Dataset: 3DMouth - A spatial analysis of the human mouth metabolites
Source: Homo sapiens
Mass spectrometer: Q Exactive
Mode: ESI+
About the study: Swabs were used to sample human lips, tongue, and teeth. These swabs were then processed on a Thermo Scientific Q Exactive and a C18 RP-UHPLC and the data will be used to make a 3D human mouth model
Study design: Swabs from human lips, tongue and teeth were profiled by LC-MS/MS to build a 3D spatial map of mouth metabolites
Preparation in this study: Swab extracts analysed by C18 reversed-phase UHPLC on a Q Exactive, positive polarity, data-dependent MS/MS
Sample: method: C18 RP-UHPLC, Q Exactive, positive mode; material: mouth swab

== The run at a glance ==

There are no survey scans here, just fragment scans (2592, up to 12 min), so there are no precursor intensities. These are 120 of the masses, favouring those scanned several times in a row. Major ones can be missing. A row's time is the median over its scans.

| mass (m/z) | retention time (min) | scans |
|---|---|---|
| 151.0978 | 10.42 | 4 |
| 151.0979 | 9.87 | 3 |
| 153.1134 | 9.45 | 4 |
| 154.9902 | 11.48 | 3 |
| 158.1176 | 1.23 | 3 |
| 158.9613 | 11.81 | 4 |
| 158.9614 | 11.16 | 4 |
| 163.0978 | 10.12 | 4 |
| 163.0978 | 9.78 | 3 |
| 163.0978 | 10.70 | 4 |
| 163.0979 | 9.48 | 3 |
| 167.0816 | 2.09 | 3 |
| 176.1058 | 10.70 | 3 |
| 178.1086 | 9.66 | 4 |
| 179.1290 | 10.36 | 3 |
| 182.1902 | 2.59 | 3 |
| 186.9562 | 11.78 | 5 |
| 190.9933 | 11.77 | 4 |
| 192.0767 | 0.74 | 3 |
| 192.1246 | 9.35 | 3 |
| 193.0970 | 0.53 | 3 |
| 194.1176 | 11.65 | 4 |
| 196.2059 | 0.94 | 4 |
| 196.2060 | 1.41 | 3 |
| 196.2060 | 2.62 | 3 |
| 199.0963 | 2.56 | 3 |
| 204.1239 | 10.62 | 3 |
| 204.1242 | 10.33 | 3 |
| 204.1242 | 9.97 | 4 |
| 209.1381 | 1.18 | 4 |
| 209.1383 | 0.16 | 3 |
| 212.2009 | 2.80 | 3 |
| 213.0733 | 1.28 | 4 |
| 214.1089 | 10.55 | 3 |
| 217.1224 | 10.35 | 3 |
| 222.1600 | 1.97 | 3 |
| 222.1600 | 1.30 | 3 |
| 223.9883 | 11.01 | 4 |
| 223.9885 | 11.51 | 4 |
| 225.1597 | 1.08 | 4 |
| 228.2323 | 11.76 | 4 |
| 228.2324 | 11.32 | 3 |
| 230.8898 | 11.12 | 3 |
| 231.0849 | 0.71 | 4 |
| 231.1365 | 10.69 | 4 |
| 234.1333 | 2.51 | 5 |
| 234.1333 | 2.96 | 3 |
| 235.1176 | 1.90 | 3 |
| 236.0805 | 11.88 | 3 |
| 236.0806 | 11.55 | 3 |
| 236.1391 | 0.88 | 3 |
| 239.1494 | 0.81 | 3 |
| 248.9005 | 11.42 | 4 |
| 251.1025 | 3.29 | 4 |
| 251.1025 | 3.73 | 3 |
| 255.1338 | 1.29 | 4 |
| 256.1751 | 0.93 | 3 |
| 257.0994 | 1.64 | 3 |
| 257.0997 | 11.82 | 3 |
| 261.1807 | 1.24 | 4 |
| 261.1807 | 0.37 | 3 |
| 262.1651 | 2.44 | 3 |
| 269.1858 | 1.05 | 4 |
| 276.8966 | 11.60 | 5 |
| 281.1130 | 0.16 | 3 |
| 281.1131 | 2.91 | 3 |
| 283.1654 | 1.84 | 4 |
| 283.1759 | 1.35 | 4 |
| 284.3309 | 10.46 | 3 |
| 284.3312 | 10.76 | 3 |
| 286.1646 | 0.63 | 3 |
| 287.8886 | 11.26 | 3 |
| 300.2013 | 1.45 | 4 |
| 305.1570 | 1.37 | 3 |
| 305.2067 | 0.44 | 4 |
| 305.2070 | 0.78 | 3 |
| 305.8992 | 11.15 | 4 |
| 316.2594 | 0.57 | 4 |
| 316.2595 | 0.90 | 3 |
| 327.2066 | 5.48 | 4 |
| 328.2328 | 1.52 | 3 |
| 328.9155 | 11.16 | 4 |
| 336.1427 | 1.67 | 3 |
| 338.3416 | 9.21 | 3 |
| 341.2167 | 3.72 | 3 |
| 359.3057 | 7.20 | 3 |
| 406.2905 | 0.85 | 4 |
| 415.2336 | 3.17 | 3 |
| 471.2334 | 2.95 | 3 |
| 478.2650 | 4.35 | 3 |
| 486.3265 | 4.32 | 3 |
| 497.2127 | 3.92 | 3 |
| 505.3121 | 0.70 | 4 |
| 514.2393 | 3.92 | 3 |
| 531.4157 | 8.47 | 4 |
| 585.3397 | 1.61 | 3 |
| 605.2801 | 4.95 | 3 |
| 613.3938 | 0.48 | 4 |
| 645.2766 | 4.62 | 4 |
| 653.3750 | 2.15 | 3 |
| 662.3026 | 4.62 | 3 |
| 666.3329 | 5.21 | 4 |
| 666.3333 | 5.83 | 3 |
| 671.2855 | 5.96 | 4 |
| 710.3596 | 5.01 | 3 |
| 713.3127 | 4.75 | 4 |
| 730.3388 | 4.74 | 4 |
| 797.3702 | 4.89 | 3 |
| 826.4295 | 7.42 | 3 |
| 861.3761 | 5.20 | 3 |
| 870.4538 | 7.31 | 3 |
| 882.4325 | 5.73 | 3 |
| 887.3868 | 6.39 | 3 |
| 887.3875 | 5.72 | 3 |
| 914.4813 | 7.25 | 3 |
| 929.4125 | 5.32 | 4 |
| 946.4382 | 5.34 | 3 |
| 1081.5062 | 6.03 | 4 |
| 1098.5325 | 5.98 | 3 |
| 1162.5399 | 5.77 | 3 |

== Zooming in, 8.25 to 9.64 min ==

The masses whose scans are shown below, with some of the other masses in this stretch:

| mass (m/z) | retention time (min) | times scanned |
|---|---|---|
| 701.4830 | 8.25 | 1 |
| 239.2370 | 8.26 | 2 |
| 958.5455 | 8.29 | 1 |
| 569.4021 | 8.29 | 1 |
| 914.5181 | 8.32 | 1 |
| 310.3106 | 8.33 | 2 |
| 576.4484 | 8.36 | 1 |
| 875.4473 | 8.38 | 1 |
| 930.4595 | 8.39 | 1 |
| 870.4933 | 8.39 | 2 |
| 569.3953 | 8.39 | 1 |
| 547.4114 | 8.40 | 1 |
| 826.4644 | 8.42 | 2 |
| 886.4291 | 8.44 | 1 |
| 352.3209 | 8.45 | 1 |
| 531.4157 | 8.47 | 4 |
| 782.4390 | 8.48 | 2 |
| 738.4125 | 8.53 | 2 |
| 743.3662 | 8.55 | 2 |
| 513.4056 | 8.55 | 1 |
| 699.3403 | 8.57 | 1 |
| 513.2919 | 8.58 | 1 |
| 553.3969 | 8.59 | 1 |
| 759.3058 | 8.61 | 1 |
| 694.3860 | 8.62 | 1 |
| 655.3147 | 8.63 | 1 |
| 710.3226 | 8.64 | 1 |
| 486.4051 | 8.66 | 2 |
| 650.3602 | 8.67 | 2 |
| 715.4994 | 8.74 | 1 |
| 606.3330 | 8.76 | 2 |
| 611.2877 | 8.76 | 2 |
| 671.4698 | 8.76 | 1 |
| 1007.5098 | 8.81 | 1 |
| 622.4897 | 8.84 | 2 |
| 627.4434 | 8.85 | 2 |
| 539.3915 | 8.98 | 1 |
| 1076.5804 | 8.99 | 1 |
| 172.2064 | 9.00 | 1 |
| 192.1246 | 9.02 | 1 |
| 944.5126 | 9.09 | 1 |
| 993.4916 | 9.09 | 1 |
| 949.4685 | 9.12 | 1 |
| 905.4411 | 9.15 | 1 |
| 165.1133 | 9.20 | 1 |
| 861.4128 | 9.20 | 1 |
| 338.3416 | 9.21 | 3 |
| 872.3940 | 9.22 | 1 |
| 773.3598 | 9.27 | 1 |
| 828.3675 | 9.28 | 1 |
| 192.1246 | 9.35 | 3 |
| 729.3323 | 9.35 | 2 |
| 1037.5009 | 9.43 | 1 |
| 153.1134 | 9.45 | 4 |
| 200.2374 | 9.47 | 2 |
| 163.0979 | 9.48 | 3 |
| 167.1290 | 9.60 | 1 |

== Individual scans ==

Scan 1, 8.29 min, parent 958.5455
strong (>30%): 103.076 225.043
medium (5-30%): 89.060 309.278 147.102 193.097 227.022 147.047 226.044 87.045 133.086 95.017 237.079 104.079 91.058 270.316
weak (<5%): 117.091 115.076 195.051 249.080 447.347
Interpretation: By mass alone: 89.060 C4H9O2+, 87.045 C4H7O2+.

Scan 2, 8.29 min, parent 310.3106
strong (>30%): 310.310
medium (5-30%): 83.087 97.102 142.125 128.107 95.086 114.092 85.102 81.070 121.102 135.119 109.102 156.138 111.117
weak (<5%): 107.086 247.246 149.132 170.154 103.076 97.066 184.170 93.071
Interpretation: Ion C20H40NO+, likely [M+H]+ of C20H39NO; structure open.
Assigned peaks: m/z 310.310 precursor | m/z 184.170 C11H22NO+ | m/z 170.154 C10H20NO+ | m/z 156.138 C9H18NO+ | m/z 149.132 C11H17+ | m/z 142.125 C8H16NO+ | m/z 135.119 C10H15+ | m/z 128.107 C7H14NO+ | m/z 121.102 C9H13+ | m/z 114.092 C6H12NO+ | m/z 111.117 C8H15+ | m/z 109.102 C8H13+ | m/z 107.086 C8H11+ | m/z 97.102 C7H13+ | m/z 97.066 C6H9O+ | m/z 95.086 C7H11+ | m/z 93.071 C7H9+ | m/z 85.102 C6H13+ | m/z 83.087 C6H11+ | m/z 81.070 C6H9+

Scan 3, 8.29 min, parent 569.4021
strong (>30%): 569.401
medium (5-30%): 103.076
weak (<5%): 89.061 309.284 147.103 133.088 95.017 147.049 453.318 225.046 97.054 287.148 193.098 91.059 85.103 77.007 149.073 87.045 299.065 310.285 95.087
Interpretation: Ion C30H58NaO8+, likely [M+Na]+ of C30H58O8; structure open. Another ion of the same compound would help confirm this.
Assigned peaks: m/z 569.401 precursor | m/z 453.318 C24H46NaO6+ | m/z 147.103 C7H15O3+ | m/z 103.076 C5H11O2+ | m/z 95.087 C7H11+ | m/z 87.045 C4H7O2+ | m/z 85.103 C6H13+

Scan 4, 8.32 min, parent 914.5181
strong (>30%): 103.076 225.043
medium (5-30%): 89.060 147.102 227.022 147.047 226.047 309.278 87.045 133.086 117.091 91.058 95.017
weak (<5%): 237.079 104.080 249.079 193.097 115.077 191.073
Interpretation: By mass alone: 89.060 C4H9O2+, 87.045 C4H7O2+.

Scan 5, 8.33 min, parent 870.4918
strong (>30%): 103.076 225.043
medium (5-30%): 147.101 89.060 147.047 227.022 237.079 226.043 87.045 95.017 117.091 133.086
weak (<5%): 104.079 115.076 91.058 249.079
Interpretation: By mass alone: 89.060 C4H9O2+, 87.045 C4H7O2+.

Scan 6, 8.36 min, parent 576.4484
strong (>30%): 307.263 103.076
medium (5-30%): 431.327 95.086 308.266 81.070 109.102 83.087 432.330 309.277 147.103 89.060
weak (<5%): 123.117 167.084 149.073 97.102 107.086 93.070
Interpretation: By mass alone: 89.060 C4H9O2+, 83.087 C6H11+.

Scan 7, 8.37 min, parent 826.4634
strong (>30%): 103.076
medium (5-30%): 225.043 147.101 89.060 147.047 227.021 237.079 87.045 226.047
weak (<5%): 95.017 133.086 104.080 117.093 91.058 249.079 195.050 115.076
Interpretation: By mass alone: 89.060 C4H9O2+, 87.045 C4H7O2+.

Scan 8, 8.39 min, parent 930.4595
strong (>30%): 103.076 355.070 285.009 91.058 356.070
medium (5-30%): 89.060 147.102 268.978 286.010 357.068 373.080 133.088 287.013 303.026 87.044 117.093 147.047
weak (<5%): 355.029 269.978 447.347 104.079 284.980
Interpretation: By mass alone: 89.060 C4H9O2+, 87.044 C4H7O2+.

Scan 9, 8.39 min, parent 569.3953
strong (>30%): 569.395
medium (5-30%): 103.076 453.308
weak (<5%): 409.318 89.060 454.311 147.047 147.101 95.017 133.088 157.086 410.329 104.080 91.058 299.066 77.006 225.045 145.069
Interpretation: Best ion formula, uncertain: C32H54N2NaO5+. Another ion of the same compound would help confirm this.
Assigned peaks: m/z 569.395 precursor | m/z 453.308 C26H42N2NaO3+ | m/z 147.101 C7H15O3+ | m/z 103.076 C5H11O2+

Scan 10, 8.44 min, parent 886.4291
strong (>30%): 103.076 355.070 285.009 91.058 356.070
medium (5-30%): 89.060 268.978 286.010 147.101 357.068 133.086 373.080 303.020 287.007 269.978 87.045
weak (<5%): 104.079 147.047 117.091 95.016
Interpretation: By mass alone: 89.060 C4H9O2+, 87.045 C4H7O2+.

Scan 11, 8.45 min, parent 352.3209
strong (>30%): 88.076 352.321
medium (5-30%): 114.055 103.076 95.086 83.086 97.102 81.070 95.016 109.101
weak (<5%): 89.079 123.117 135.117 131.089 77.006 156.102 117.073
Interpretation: Tentatively 1-morpholin-4-yloctadec-9-en-1-one, CCCCCCCCC=CCCCCCCCC(=O)N1CCOCC1 or a related isomer (C22H41NO2, [M+H]+).
Assigned peaks: m/z 352.321 precursor | m/z 114.055 C5H8NO2+ | m/z 109.101 C8H13+ | m/z 103.076 C5H11O2+ | m/z 97.102 C7H13+ | m/z 95.086 C7H11+ | m/z 88.076 C4H10NO+ | m/z 83.086 C6H11+ | m/z 81.070 C6H9+

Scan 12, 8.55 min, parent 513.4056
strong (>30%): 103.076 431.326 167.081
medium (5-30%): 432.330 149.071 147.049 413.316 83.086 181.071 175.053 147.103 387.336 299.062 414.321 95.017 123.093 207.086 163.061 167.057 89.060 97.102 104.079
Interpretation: Best ion formula, uncertain: C32H53N2O3+.
Assigned peaks: m/z 431.326 C26H43N2O3+ | m/z 413.316 C26H41N2O2+ | m/z 387.336 C25H43N2O+ | m/z 167.081 C8H11N2O2+ | m/z 149.071 C8H9N2O+ | m/z 147.103 C7H15O3+ | m/z 123.093 C7H11N2+ | m/z 103.076 C5H11O2+ | m/z 97.102 C7H13+ | m/z 83.086 C6H11+

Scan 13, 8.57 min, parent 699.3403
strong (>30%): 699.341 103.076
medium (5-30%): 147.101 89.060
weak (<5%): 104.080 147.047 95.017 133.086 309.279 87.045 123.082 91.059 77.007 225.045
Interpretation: By mass alone: 89.060 C4H9O2+, 87.045 C4H7O2+. Candidate ion formulas, none certain: C40H51N4O3S2+, score 0.24.

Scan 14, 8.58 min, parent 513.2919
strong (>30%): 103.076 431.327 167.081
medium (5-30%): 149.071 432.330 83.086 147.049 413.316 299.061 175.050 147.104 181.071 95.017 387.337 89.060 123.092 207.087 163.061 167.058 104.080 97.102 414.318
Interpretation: By mass alone: 97.102 C7H13+, 89.060 C4H9O2+, 83.086 C6H11+.

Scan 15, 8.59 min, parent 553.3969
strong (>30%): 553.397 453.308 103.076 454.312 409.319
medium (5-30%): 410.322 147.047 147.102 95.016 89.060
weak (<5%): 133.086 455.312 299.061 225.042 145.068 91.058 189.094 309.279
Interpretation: Ion C32H54N2NaO4+, likely [M+Na]+ of C32H54N2O4; structure open. Another ion of the same compound would help confirm this.
Assigned peaks: m/z 553.397 precursor | m/z 453.308 C26H42N2NaO3+ | m/z 147.102 C7H15O3+ | m/z 103.076 C5H11O2+

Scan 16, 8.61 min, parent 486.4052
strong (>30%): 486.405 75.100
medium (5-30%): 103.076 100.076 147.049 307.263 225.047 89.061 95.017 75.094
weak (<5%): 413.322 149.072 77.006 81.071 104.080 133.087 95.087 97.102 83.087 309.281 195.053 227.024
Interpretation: By mass alone: 89.061 C4H9O2+, 81.071 C6H9+.

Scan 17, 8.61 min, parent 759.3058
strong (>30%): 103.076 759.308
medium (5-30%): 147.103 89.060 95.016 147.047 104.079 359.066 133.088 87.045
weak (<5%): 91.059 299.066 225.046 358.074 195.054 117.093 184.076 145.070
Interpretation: By mass alone: 89.060 C4H9O2+, 87.045 C4H7O2+.

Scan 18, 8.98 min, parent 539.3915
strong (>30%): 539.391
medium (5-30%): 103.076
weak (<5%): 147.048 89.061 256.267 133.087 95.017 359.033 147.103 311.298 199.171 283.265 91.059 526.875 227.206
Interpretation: Ion C29H56NaO7+, likely [M+Na]+ of C29H56O7; structure open. Another ion of the same compound would help confirm this.
Assigned peaks: m/z 539.391 precursor | m/z 311.298 C20H39O2+ | m/z 283.265 C18H35O2+ | m/z 199.171 C12H23O2+ | m/z 147.103 C7H15O3+ | m/z 103.076 C5H11O2+

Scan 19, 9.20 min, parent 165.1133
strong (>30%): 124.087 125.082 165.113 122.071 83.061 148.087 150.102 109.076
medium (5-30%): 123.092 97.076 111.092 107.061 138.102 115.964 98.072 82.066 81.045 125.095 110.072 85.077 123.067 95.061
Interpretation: Ion formula C8H13N4+; adduct and structure open.
Assigned peaks: m/z 165.113 precursor | m/z 148.087 C8H10N3+ | m/z 138.102 C7H12N3+ | m/z 125.082 C5H9N4+ | m/z 124.087 C6H10N3+ | m/z 123.092 C7H11N2+ | m/z 123.067 C5H7N4+ | m/z 122.071 C6H8N3+ | m/z 111.092 C6H11N2+ | m/z 110.072 C5H8N3+ | m/z 109.076 C6H9N2+ | m/z 107.061 C6H7N2+ | m/z 98.072 C4H8N3+ | m/z 97.076 C5H9N2+ | m/z 95.061 C5H7N2+ | m/z 85.077 C4H9N2+ | m/z 83.061 C4H7N2+ | m/z 82.066 C5H8N+ | m/z 81.045 C4H5N2+

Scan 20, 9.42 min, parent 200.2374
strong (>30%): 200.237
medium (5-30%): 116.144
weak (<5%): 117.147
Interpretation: Ion formula C13H30N+; adduct and structure open.
Assigned peaks: m/z 200.237 precursor | m/z 116.144 C7H18N+

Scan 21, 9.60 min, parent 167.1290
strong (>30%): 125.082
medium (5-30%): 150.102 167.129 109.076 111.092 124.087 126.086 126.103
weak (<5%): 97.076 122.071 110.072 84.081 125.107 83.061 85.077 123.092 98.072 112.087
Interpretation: Ion C8H15N4+, likely [M+H]+ of C8H14N4; structure open.
Assigned peaks: m/z 167.129 precursor | m/z 150.102 C8H12N3+ | m/z 126.103 C6H12N3+ | m/z 125.107 C7H13N2+ | m/z 125.082 C5H9N4+ | m/z 124.087 C6H10N3+ | m/z 122.071 C6H8N3+ | m/z 111.092 C6H11N2+ | m/z 110.072 C5H8N3+ | m/z 109.076 C6H9N2+ | m/z 97.076 C5H9N2+ | m/z 84.081 C5H10N+

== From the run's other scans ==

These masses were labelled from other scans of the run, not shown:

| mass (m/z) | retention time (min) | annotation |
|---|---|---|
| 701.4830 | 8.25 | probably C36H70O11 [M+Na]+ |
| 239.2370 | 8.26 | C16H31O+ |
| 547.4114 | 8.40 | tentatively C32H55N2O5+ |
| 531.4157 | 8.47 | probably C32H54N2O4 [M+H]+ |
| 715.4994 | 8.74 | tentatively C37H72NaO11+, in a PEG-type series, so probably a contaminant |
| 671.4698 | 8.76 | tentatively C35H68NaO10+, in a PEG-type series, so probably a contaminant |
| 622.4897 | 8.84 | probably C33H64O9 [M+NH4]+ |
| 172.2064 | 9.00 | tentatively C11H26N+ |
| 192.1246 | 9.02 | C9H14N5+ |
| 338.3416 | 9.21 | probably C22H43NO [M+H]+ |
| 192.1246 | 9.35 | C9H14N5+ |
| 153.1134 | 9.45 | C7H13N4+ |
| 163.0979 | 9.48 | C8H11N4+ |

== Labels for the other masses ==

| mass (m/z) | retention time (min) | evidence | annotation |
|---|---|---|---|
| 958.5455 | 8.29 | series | likely a PEG-type polymer or detergent, one of a series 44.026 Da apart in neutral mass |
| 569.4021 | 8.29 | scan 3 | probably C30H58O8 [M+Na]+ |
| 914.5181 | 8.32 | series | likely a PEG-type polymer or detergent, one of a series 44.026 Da apart in neutral mass |
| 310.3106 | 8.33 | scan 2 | probably C20H39NO [M+H]+ |
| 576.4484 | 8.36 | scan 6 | not assigned |
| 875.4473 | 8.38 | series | likely a PEG-type polymer or detergent, one of a series 44.026 Da apart in neutral mass |
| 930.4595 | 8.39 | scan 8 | not assigned |
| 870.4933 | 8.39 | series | likely a PEG-type polymer or detergent, one of a series 44.026 Da apart in neutral mass |
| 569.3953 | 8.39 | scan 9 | tentatively C32H54N2NaO5+ |
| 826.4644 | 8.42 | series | likely a PEG-type polymer or detergent, one of a series 44.026 Da apart in neutral mass |
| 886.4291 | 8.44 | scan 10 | not assigned |
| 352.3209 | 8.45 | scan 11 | tentatively 1-morpholin-4-yloctadec-9-en-1-one or an isomer, C22H41NO2 [M+H]+, usually a lab contaminant |
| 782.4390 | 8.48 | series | likely a PEG-type polymer or detergent, one of a series 44.026 Da apart in neutral mass |
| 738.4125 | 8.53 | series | likely a PEG-type polymer or detergent, one of a series 44.026 Da apart in neutral mass |
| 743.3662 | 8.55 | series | likely a PEG-type polymer or detergent, one of a series 44.026 Da apart in neutral mass |
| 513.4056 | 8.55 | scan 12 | tentatively C32H53N2O3+ |
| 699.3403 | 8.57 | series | likely a PEG-type polymer or detergent, one of a series 44.026 Da apart in neutral mass |
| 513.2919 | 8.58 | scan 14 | not assigned |
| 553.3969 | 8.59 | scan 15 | probably C32H54N2O4 [M+Na]+ |
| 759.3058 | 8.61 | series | likely a PEG-type polymer or detergent, one of a series 44.026 Da apart in neutral mass |
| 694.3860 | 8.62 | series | likely a PEG-type polymer or detergent, one of a series 44.026 Da apart in neutral mass |
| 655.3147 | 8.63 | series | likely a PEG-type polymer or detergent, one of a series 44.026 Da apart in neutral mass |
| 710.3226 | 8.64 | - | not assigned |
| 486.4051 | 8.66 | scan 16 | not assigned |
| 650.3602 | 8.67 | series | likely a PEG-type polymer or detergent, one of a series 44.026 Da apart in neutral mass |
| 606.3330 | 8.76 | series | likely a PEG-type polymer or detergent, one of a series 44.026 Da apart in neutral mass |
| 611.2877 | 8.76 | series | likely a PEG-type polymer or detergent, one of a series 44.026 Da apart in neutral mass |
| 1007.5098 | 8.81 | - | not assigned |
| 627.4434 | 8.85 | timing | probably [M+Na]+ of the molecule that gives 622.4897 (C33H64O9) |
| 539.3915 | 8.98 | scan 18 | probably C29H56O7 [M+Na]+, in a PEG-type series, so probably a contaminant |
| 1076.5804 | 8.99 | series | likely a PEG-type polymer or detergent, one of a series 44.026 Da apart in neutral mass |
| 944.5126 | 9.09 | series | likely a PEG-type polymer or detergent, one of a series 44.026 Da apart in neutral mass |
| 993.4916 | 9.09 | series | likely a PEG-type polymer or detergent, one of a series 44.026 Da apart in neutral mass |
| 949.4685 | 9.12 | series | likely a PEG-type polymer or detergent, one of a series 44.026 Da apart in neutral mass |
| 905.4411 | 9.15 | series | likely a PEG-type polymer or detergent, one of a series 44.026 Da apart in neutral mass |
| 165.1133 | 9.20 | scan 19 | C8H13N4+ |
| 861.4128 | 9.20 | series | likely a PEG-type polymer or detergent, one of a series 44.026 Da apart in neutral mass |
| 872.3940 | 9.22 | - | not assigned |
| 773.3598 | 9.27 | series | likely a PEG-type polymer or detergent, one of a series 44.026 Da apart in neutral mass |
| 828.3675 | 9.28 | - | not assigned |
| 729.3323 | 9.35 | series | likely a PEG-type polymer or detergent, one of a series 44.026 Da apart in neutral mass |
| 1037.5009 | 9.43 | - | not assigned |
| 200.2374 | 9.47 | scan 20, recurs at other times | C13H30N+ (perhaps background, or a peak's tail) |
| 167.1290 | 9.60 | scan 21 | probably C8H14N4 [M+H]+ |

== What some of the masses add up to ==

- At 8.84 min, 2 masses probably come from one molecule, C33H64O9: 622.4897 [M+NH4]+ and 627.4434 [M+Na]+.